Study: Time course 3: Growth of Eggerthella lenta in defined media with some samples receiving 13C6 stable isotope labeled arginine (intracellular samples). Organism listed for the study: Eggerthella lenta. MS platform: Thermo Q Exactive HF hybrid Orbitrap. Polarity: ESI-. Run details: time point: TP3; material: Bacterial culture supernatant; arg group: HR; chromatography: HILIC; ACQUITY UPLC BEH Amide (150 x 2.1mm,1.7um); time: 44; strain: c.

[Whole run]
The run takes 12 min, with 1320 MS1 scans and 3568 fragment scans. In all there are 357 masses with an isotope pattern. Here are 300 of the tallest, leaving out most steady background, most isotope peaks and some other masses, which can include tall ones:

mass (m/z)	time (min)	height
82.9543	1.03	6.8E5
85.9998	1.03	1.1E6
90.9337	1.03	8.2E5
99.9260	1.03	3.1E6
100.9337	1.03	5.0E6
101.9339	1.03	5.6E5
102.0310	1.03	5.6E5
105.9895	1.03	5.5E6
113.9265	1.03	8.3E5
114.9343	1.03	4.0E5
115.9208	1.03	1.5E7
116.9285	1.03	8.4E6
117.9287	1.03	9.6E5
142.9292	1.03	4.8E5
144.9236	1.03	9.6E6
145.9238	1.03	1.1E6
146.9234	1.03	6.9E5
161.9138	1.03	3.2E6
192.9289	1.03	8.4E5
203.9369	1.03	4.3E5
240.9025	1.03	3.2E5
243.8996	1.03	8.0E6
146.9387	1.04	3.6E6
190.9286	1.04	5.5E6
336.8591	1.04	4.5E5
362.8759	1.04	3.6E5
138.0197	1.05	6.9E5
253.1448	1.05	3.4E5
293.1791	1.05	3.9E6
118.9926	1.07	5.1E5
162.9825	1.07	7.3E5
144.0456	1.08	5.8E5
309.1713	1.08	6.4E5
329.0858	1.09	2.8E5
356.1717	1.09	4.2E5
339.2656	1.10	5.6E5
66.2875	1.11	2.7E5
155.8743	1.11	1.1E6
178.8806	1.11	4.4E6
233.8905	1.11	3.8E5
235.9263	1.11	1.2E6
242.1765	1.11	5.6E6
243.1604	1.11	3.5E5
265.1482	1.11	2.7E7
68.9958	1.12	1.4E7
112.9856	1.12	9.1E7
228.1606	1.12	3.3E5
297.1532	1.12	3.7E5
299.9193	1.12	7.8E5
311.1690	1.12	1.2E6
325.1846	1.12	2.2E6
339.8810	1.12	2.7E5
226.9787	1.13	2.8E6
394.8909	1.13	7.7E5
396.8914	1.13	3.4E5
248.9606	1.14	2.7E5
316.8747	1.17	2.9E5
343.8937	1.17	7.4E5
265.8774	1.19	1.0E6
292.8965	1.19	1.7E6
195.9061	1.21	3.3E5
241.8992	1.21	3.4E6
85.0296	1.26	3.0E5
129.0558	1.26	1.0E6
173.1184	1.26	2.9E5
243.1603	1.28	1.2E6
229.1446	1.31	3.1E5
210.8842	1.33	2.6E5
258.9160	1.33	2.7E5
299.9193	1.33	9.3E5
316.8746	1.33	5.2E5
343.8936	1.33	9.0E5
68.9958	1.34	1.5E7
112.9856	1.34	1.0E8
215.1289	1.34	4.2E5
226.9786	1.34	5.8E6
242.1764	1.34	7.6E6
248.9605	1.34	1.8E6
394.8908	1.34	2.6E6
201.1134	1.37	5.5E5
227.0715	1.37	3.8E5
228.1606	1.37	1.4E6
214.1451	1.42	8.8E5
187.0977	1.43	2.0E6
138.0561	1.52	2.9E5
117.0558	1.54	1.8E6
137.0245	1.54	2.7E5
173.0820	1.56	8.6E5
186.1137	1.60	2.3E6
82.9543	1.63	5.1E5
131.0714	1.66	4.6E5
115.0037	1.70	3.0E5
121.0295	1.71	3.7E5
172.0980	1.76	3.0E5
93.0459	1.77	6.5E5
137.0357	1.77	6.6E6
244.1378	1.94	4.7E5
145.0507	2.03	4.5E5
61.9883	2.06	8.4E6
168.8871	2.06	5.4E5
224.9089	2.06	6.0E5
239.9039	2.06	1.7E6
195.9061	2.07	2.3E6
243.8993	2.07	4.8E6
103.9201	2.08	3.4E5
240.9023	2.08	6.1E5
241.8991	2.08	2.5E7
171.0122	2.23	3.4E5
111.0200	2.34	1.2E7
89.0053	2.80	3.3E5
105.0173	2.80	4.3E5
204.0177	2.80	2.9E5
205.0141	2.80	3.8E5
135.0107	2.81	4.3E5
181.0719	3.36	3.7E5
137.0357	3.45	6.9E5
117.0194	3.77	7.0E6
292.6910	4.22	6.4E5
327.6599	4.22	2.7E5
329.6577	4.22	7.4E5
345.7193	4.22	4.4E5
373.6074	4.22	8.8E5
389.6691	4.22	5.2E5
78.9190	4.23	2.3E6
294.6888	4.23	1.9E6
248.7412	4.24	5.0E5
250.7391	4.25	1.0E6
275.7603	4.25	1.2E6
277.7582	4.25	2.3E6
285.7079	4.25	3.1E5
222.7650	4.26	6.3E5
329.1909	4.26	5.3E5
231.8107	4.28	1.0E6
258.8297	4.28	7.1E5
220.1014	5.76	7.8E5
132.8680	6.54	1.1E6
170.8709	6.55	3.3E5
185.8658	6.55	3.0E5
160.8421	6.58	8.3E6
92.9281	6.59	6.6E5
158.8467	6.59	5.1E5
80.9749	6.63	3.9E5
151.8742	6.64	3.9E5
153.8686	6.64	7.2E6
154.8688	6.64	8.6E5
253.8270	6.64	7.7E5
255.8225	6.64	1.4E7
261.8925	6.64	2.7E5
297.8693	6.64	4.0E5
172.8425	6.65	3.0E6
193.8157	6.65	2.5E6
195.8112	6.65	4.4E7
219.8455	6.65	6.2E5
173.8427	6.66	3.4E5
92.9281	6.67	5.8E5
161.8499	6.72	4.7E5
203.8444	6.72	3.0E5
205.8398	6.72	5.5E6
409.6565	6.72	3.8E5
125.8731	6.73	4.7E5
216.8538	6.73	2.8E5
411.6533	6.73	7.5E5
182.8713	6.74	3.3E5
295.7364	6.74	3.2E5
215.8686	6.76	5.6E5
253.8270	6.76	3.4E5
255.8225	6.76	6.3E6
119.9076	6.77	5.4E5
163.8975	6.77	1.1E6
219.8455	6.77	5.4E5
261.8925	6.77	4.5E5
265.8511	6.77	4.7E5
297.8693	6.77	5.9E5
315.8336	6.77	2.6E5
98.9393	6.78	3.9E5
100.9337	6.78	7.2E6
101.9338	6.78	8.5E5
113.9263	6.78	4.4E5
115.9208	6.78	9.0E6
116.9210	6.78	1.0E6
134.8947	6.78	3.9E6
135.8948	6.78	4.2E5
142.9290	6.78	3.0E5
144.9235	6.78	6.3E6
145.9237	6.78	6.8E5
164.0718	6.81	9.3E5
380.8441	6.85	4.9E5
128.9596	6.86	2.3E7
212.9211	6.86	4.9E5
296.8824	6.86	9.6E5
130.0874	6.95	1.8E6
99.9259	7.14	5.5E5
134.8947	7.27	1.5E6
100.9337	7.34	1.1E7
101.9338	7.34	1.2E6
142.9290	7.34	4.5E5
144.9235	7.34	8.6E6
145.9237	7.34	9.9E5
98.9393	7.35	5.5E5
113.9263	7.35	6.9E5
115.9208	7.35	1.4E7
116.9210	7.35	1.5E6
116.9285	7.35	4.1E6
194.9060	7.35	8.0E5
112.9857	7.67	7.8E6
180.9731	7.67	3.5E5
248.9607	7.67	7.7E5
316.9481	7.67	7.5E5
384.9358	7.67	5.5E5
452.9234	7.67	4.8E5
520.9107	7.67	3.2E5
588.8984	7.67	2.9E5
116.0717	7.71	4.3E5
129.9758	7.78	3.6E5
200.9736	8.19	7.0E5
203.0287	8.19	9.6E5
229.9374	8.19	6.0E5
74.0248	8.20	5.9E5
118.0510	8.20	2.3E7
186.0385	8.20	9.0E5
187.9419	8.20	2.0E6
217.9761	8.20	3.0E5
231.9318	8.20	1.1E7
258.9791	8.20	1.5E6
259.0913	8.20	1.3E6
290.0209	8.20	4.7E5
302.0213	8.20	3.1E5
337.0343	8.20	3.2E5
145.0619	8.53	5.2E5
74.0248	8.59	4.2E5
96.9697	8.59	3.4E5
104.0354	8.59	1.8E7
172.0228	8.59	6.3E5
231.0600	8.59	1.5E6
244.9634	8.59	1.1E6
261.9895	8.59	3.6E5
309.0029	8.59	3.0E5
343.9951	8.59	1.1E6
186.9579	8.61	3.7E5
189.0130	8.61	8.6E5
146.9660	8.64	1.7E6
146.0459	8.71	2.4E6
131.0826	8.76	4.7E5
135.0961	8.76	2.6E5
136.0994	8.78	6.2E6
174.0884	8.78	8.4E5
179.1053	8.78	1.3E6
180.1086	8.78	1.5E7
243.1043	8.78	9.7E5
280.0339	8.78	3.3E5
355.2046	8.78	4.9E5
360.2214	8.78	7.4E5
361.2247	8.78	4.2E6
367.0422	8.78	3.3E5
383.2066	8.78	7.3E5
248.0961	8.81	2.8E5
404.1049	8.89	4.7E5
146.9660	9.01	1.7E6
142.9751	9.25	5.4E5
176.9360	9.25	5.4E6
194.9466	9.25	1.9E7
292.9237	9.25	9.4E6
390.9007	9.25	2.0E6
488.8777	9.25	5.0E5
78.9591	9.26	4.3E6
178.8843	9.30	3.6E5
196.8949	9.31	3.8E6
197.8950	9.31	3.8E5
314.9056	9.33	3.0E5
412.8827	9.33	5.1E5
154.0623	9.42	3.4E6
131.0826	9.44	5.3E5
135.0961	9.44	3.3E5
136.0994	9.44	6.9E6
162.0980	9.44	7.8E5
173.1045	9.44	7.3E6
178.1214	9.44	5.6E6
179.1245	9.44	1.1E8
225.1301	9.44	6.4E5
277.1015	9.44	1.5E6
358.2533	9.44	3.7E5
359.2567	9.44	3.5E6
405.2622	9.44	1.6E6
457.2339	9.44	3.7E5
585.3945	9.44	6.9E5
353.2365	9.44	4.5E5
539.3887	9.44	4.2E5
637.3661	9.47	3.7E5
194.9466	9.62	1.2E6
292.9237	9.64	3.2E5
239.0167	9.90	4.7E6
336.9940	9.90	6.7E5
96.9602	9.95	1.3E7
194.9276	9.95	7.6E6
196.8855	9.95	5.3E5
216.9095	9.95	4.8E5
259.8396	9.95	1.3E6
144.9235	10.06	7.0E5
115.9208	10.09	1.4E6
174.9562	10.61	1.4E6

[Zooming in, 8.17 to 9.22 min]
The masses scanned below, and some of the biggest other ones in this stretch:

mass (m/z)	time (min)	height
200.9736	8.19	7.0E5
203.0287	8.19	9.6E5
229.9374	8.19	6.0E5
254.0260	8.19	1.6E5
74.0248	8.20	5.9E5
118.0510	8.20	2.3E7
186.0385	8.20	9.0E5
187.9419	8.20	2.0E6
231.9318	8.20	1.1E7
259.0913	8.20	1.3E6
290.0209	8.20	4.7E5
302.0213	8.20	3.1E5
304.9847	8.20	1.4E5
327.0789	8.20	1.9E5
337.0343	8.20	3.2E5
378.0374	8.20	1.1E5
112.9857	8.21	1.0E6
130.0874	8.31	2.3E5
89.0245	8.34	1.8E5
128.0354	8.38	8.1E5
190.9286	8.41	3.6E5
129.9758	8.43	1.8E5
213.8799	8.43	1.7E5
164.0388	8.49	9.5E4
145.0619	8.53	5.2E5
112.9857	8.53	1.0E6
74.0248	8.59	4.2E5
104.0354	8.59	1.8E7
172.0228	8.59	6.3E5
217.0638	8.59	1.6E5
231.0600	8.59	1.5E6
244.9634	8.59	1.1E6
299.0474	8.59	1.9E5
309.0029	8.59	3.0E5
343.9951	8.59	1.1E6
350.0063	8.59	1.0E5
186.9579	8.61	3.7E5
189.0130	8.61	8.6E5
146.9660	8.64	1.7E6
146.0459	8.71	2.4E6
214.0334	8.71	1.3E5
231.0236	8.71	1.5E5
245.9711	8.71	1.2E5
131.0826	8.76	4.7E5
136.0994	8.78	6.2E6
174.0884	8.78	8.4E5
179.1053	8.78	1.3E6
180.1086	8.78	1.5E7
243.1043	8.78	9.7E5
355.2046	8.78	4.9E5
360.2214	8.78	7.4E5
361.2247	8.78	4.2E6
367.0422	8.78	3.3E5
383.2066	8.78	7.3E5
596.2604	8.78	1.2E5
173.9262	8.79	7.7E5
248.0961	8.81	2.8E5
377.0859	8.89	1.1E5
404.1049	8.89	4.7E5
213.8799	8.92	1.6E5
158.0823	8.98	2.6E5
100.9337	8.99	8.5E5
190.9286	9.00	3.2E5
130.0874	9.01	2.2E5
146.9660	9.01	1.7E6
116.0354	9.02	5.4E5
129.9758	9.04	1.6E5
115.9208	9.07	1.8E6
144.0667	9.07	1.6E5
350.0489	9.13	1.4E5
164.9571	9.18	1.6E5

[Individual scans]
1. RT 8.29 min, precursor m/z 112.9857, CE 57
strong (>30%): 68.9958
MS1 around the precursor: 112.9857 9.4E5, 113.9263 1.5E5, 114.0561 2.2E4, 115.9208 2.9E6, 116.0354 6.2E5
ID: Likely Trifluoroacetic acid, O=C(O)C(F)(F)F (C2HF3O2, [M-H]-).
Peak assignments: 68.9958 CF3- loss of CO2
Ranked candidates for C2HF3O2 [M-H]-: Trifluoroacetic acid, O=C(O)C(F)(F)F, p=76% | other, p=24%

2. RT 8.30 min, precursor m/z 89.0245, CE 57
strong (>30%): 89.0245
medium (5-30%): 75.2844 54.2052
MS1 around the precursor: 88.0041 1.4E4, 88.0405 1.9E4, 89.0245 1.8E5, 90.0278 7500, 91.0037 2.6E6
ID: Ion formula probably C3H5O3-. A better scan would help confirm this.

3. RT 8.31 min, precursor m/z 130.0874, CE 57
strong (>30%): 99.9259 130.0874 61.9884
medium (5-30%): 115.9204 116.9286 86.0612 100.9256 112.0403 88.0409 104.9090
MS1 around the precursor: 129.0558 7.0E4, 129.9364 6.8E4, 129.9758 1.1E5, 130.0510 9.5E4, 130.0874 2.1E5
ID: Ion formula probably C6H12NO2-. Some main peaks are unassigned, so the spectrum may be mixed. The spectrum may be mixed.

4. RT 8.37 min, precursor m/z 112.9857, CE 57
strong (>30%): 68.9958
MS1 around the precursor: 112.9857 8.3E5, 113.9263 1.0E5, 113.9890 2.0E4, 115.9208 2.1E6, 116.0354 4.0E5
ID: [M-H]- of C2HF3O2; best candidate, uncertain: Trifluoroacetic acid, O=C(O)C(F)(F)F. A better scan would help confirm this.
Peak assignments: 68.9958 CF3- loss of CO2
Ranked candidates for C2HF3O2 [M-H]-: Trifluoroacetic acid, O=C(O)C(F)(F)F, p=59% | 2,2-difluoro-2-hydroxyacetyl fluoride, O=C(F)C(O)(F)F, p=10% | fluoro 2,2-difluoroacetate, O=C(OF)C(F)F, p=3% | other, p=28%

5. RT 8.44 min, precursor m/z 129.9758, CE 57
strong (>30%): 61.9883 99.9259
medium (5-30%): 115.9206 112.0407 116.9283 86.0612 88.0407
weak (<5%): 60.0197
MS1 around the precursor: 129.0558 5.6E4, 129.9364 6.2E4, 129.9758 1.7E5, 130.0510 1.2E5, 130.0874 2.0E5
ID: Formula: undetermined. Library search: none. The spectrum may be mixed.

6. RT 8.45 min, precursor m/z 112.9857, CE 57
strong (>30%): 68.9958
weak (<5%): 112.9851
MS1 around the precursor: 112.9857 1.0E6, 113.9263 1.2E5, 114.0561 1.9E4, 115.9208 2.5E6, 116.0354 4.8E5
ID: Likely Trifluoroacetic acid, O=C(O)C(F)(F)F (C2HF3O2, [M-H]-). Likely class: Carboxylic acids and derivatives. A better scan would help confirm this.
Peak assignments: 112.9851 precursor | 68.9958 CF3- loss of CO2
Ranked candidates for C2HF3O2 [M-H]-: Trifluoroacetic acid, O=C(O)C(F)(F)F, p=72% | other, p=28%

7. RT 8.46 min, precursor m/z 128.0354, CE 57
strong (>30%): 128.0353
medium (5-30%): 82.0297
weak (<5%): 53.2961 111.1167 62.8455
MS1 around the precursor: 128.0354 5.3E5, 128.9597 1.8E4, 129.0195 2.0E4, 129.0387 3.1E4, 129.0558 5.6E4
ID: Composition C5H6NO3-; not identified further. A better scan would help confirm this.

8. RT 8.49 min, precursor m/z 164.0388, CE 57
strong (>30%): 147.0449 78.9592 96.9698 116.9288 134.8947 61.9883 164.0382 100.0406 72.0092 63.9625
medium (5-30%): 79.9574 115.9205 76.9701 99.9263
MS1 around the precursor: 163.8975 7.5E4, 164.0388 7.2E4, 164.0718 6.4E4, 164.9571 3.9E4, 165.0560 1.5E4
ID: Composition C5H10NO3S-; not identified further. Some main peaks are unassigned, so the spectrum may be mixed. The spectrum may be mixed.

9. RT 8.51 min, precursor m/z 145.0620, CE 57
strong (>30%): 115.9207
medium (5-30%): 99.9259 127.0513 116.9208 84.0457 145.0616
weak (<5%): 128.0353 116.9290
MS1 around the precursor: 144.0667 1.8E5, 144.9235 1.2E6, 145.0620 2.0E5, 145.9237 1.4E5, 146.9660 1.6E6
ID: Composition C5H9N2O3-; not identified further. Some main peaks are unassigned, so the spectrum may be mixed. The spectrum may be mixed.

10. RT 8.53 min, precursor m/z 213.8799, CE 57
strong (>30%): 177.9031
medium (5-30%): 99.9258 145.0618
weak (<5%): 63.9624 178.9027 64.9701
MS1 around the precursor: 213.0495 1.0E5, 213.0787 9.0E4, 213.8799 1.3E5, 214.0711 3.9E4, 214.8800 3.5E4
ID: Reads as inorganic or metal-containing ion.

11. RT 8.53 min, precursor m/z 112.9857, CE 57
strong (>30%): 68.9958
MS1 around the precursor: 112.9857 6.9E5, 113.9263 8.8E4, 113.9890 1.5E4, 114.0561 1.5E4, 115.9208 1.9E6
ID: Likely Trifluoroacetic acid, O=C(O)C(F)(F)F (C2HF3O2, [M-H]-). A better scan would help confirm this.
Peak assignments: 68.9958 CF3- loss of CO2
Ranked candidates for C2HF3O2 [M-H]-: Trifluoroacetic acid, O=C(O)C(F)(F)F, p=72% | other, p=28%

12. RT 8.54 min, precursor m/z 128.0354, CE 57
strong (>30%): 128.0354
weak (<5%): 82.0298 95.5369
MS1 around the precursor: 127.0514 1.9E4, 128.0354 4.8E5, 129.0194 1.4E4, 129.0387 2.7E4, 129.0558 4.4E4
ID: Composition C5H6NO3-; not identified further. A better scan would help confirm this.
Peak assignments: 128.0354 precursor | 82.0298 C4H4NO- loss of CH2O2

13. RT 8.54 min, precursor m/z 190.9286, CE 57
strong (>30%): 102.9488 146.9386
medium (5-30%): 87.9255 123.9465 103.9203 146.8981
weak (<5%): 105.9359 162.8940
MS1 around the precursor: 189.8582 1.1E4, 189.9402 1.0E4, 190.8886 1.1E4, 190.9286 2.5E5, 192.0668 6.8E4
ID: Reads as inorganic or metal-containing ion.

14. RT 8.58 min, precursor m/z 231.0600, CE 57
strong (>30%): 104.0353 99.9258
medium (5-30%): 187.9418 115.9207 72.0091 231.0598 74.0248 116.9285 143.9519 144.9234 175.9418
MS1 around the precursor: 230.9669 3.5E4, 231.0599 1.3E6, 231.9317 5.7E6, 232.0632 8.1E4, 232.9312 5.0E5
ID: Formula: undetermined. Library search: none.

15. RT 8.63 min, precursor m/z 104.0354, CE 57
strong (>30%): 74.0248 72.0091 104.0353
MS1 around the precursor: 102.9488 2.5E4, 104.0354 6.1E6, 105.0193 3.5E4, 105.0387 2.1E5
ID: [M-H]- of C3H7NO3: SERINE, NC(CO)C(=O)O.
Peak assignments: 104.0353 precursor | 74.0248 C2H4NO2- glycinate | 72.0091 C2H2NO2- loss of CH4O
Ranked candidates for C3H7NO3 [M-H]-: SERINE, NC(CO)C(=O)O, p=92% | other, p=8%

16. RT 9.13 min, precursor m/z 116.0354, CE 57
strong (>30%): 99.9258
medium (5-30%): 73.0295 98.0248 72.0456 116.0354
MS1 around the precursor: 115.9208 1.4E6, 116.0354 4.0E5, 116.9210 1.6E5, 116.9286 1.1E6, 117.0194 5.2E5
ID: Composition C4H6NO3-; not identified further. Some main peaks are unassigned, so the spectrum may be mixed. The spectrum may be mixed.

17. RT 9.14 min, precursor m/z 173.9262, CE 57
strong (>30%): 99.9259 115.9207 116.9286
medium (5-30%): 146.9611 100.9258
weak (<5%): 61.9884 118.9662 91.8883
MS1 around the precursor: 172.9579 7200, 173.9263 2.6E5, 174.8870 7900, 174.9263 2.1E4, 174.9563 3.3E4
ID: Reads as inorganic or metal-containing ion.

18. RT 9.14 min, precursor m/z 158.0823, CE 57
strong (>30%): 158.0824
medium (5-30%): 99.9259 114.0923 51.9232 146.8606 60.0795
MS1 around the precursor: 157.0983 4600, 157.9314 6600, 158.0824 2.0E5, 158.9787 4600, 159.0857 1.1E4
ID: Likely formula C7H13NO3 ([M-H]-, ion C7H12NO3-).

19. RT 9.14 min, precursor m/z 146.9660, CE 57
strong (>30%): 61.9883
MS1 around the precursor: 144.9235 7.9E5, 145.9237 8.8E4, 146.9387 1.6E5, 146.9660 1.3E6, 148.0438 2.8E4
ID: Reads as inorganic or metal-containing ion. A better scan would help confirm this.

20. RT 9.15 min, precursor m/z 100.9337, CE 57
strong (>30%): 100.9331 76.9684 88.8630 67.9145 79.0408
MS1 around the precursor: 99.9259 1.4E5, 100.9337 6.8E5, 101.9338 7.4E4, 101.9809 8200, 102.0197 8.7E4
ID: Reads as inorganic or metal-containing ion.

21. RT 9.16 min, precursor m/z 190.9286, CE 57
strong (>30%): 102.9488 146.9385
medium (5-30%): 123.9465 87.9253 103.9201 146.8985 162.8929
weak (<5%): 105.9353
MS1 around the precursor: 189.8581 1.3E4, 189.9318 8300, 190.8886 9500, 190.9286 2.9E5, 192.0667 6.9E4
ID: Reads as inorganic or metal-containing ion.

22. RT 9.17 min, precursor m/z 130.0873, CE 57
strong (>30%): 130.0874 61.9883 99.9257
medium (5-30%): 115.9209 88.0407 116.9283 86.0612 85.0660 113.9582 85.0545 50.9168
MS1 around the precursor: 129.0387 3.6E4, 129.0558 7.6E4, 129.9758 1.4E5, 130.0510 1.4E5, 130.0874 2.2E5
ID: Ion formula probably C6H12NO2-. Some main peaks are unassigned, so the spectrum may be mixed. The spectrum may be mixed.

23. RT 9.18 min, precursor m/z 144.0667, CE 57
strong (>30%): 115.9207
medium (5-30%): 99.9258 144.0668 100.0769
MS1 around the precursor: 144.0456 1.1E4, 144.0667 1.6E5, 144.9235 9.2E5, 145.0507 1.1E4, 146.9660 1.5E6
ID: Ion formula probably C6H10NO3-. Some main peaks are unassigned, so the spectrum may be mixed.

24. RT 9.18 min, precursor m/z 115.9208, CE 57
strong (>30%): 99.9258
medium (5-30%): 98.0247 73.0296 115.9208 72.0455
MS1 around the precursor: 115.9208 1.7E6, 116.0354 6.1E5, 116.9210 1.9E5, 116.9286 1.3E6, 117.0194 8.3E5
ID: Formula: undetermined. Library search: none.

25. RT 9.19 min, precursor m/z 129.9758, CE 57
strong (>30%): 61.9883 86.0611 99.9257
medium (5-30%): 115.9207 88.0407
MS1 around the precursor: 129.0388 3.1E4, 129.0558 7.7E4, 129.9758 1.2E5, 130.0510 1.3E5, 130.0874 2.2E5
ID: Formula: undetermined. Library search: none. The spectrum may be mixed.

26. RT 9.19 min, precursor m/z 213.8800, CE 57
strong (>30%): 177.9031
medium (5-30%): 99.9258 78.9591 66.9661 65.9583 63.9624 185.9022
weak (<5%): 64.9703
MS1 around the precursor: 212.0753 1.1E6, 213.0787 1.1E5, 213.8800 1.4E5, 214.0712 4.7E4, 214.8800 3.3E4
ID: Reads as inorganic or metal-containing ion.

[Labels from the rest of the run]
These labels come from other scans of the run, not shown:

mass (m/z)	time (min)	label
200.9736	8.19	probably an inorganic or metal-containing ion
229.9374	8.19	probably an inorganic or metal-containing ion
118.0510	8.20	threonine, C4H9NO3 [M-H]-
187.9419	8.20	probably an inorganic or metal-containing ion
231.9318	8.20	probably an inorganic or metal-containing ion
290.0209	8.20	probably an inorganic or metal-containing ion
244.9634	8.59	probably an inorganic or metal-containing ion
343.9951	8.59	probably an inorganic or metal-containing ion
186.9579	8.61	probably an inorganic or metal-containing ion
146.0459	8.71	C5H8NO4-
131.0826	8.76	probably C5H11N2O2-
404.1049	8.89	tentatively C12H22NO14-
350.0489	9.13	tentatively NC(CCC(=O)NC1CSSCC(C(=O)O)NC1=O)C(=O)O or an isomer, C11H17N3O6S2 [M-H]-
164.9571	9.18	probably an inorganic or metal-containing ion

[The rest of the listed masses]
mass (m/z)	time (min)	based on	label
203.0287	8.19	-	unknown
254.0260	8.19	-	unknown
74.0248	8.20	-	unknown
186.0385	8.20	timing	probably [M-H+HCOONa]- of the molecule that gives 118.0510 (threonine)
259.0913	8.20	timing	probably [2M+Na-2H]- of the molecule that gives 118.0510 (threonine)
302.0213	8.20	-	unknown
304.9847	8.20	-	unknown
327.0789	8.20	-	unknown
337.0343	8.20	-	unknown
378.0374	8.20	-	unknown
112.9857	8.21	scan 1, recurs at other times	likely Trifluoroacetic acid, C2HF3O2 [M-H]-, usually a lab contaminant (perhaps background, or a peak's tail)
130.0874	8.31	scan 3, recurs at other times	tentatively C6H12NO2- (the spectrum may be mixed) (perhaps background, or a peak's tail)
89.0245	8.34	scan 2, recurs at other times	tentatively C3H5O3- (perhaps background, or a peak's tail)
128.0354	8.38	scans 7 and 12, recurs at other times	probably C5H6NO3- (perhaps background, or a peak's tail)
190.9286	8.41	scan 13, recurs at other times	probably an inorganic or metal-containing ion (perhaps background, or a peak's tail)
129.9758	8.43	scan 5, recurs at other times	unknown (perhaps background, or a peak's tail)
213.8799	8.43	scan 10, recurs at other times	probably an inorganic or metal-containing ion (perhaps background, or a peak's tail)
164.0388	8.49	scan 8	probably C5H10NO3S- (the spectrum may be mixed)
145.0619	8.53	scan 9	probably C5H9N2O3- (the spectrum may be mixed)
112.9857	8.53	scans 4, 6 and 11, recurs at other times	likely Trifluoroacetic acid, C2HF3O2 [M-H]-, usually a lab contaminant (perhaps background, or a peak's tail)
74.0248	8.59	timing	probably an in-source fragment of the molecule that gives 104.0354 (SERINE)
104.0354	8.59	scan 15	SERINE, C3H7NO3 [M-H]-
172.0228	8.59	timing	probably [M-H+HCOONa]- of the molecule that gives 104.0354 (SERINE)
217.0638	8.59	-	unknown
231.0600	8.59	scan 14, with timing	probably [2M+Na-2H]- of the molecule that gives 104.0354 (SERINE)
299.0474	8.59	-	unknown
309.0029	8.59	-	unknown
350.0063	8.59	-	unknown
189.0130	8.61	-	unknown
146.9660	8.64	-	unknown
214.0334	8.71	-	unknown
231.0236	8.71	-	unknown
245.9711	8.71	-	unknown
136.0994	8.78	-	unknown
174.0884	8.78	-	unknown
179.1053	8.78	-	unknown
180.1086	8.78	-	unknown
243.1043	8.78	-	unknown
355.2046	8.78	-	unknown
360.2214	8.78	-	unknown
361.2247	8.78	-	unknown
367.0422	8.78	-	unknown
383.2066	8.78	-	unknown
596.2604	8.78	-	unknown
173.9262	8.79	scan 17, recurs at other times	probably an inorganic or metal-containing ion (perhaps background, or a peak's tail)
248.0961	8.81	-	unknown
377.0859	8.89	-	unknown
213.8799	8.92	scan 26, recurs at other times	probably an inorganic or metal-containing ion (perhaps background, or a peak's tail)
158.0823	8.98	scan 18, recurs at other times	probably C7H13NO3 [M-H]- (perhaps background, or a peak's tail)
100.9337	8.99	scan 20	probably an inorganic or metal-containing ion
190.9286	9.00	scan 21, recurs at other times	probably an inorganic or metal-containing ion (perhaps background, or a peak's tail)
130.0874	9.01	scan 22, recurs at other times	tentatively C6H12NO2- (the spectrum may be mixed) (perhaps background, or a peak's tail)
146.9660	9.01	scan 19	probably an inorganic or metal-containing ion
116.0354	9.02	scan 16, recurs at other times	probably C4H6NO3- (the spectrum may be mixed) (perhaps background, or a peak's tail)
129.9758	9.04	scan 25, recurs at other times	unknown (perhaps background, or a peak's tail)
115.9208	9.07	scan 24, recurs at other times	unknown (perhaps background, or a peak's tail)
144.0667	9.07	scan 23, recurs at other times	tentatively C6H10NO3- (the spectrum may be mixed) (perhaps background, or a peak's tail)

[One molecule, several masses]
- At 8.20 min, 3 masses probably come from one molecule, threonine (C4H9NO3): 118.0510 [M-H]-, 186.0385 [M-H+HCOONa]- and 259.0913 [2M+Na-2H]-.
- At 8.59 min, 4 masses probably come from one molecule, SERINE (C3H7NO3): 104.0354 [M-H]-, 172.0228 [M-H+HCOONa]-, 231.0600 [2M+Na-2H]- and 74.0248 fragment.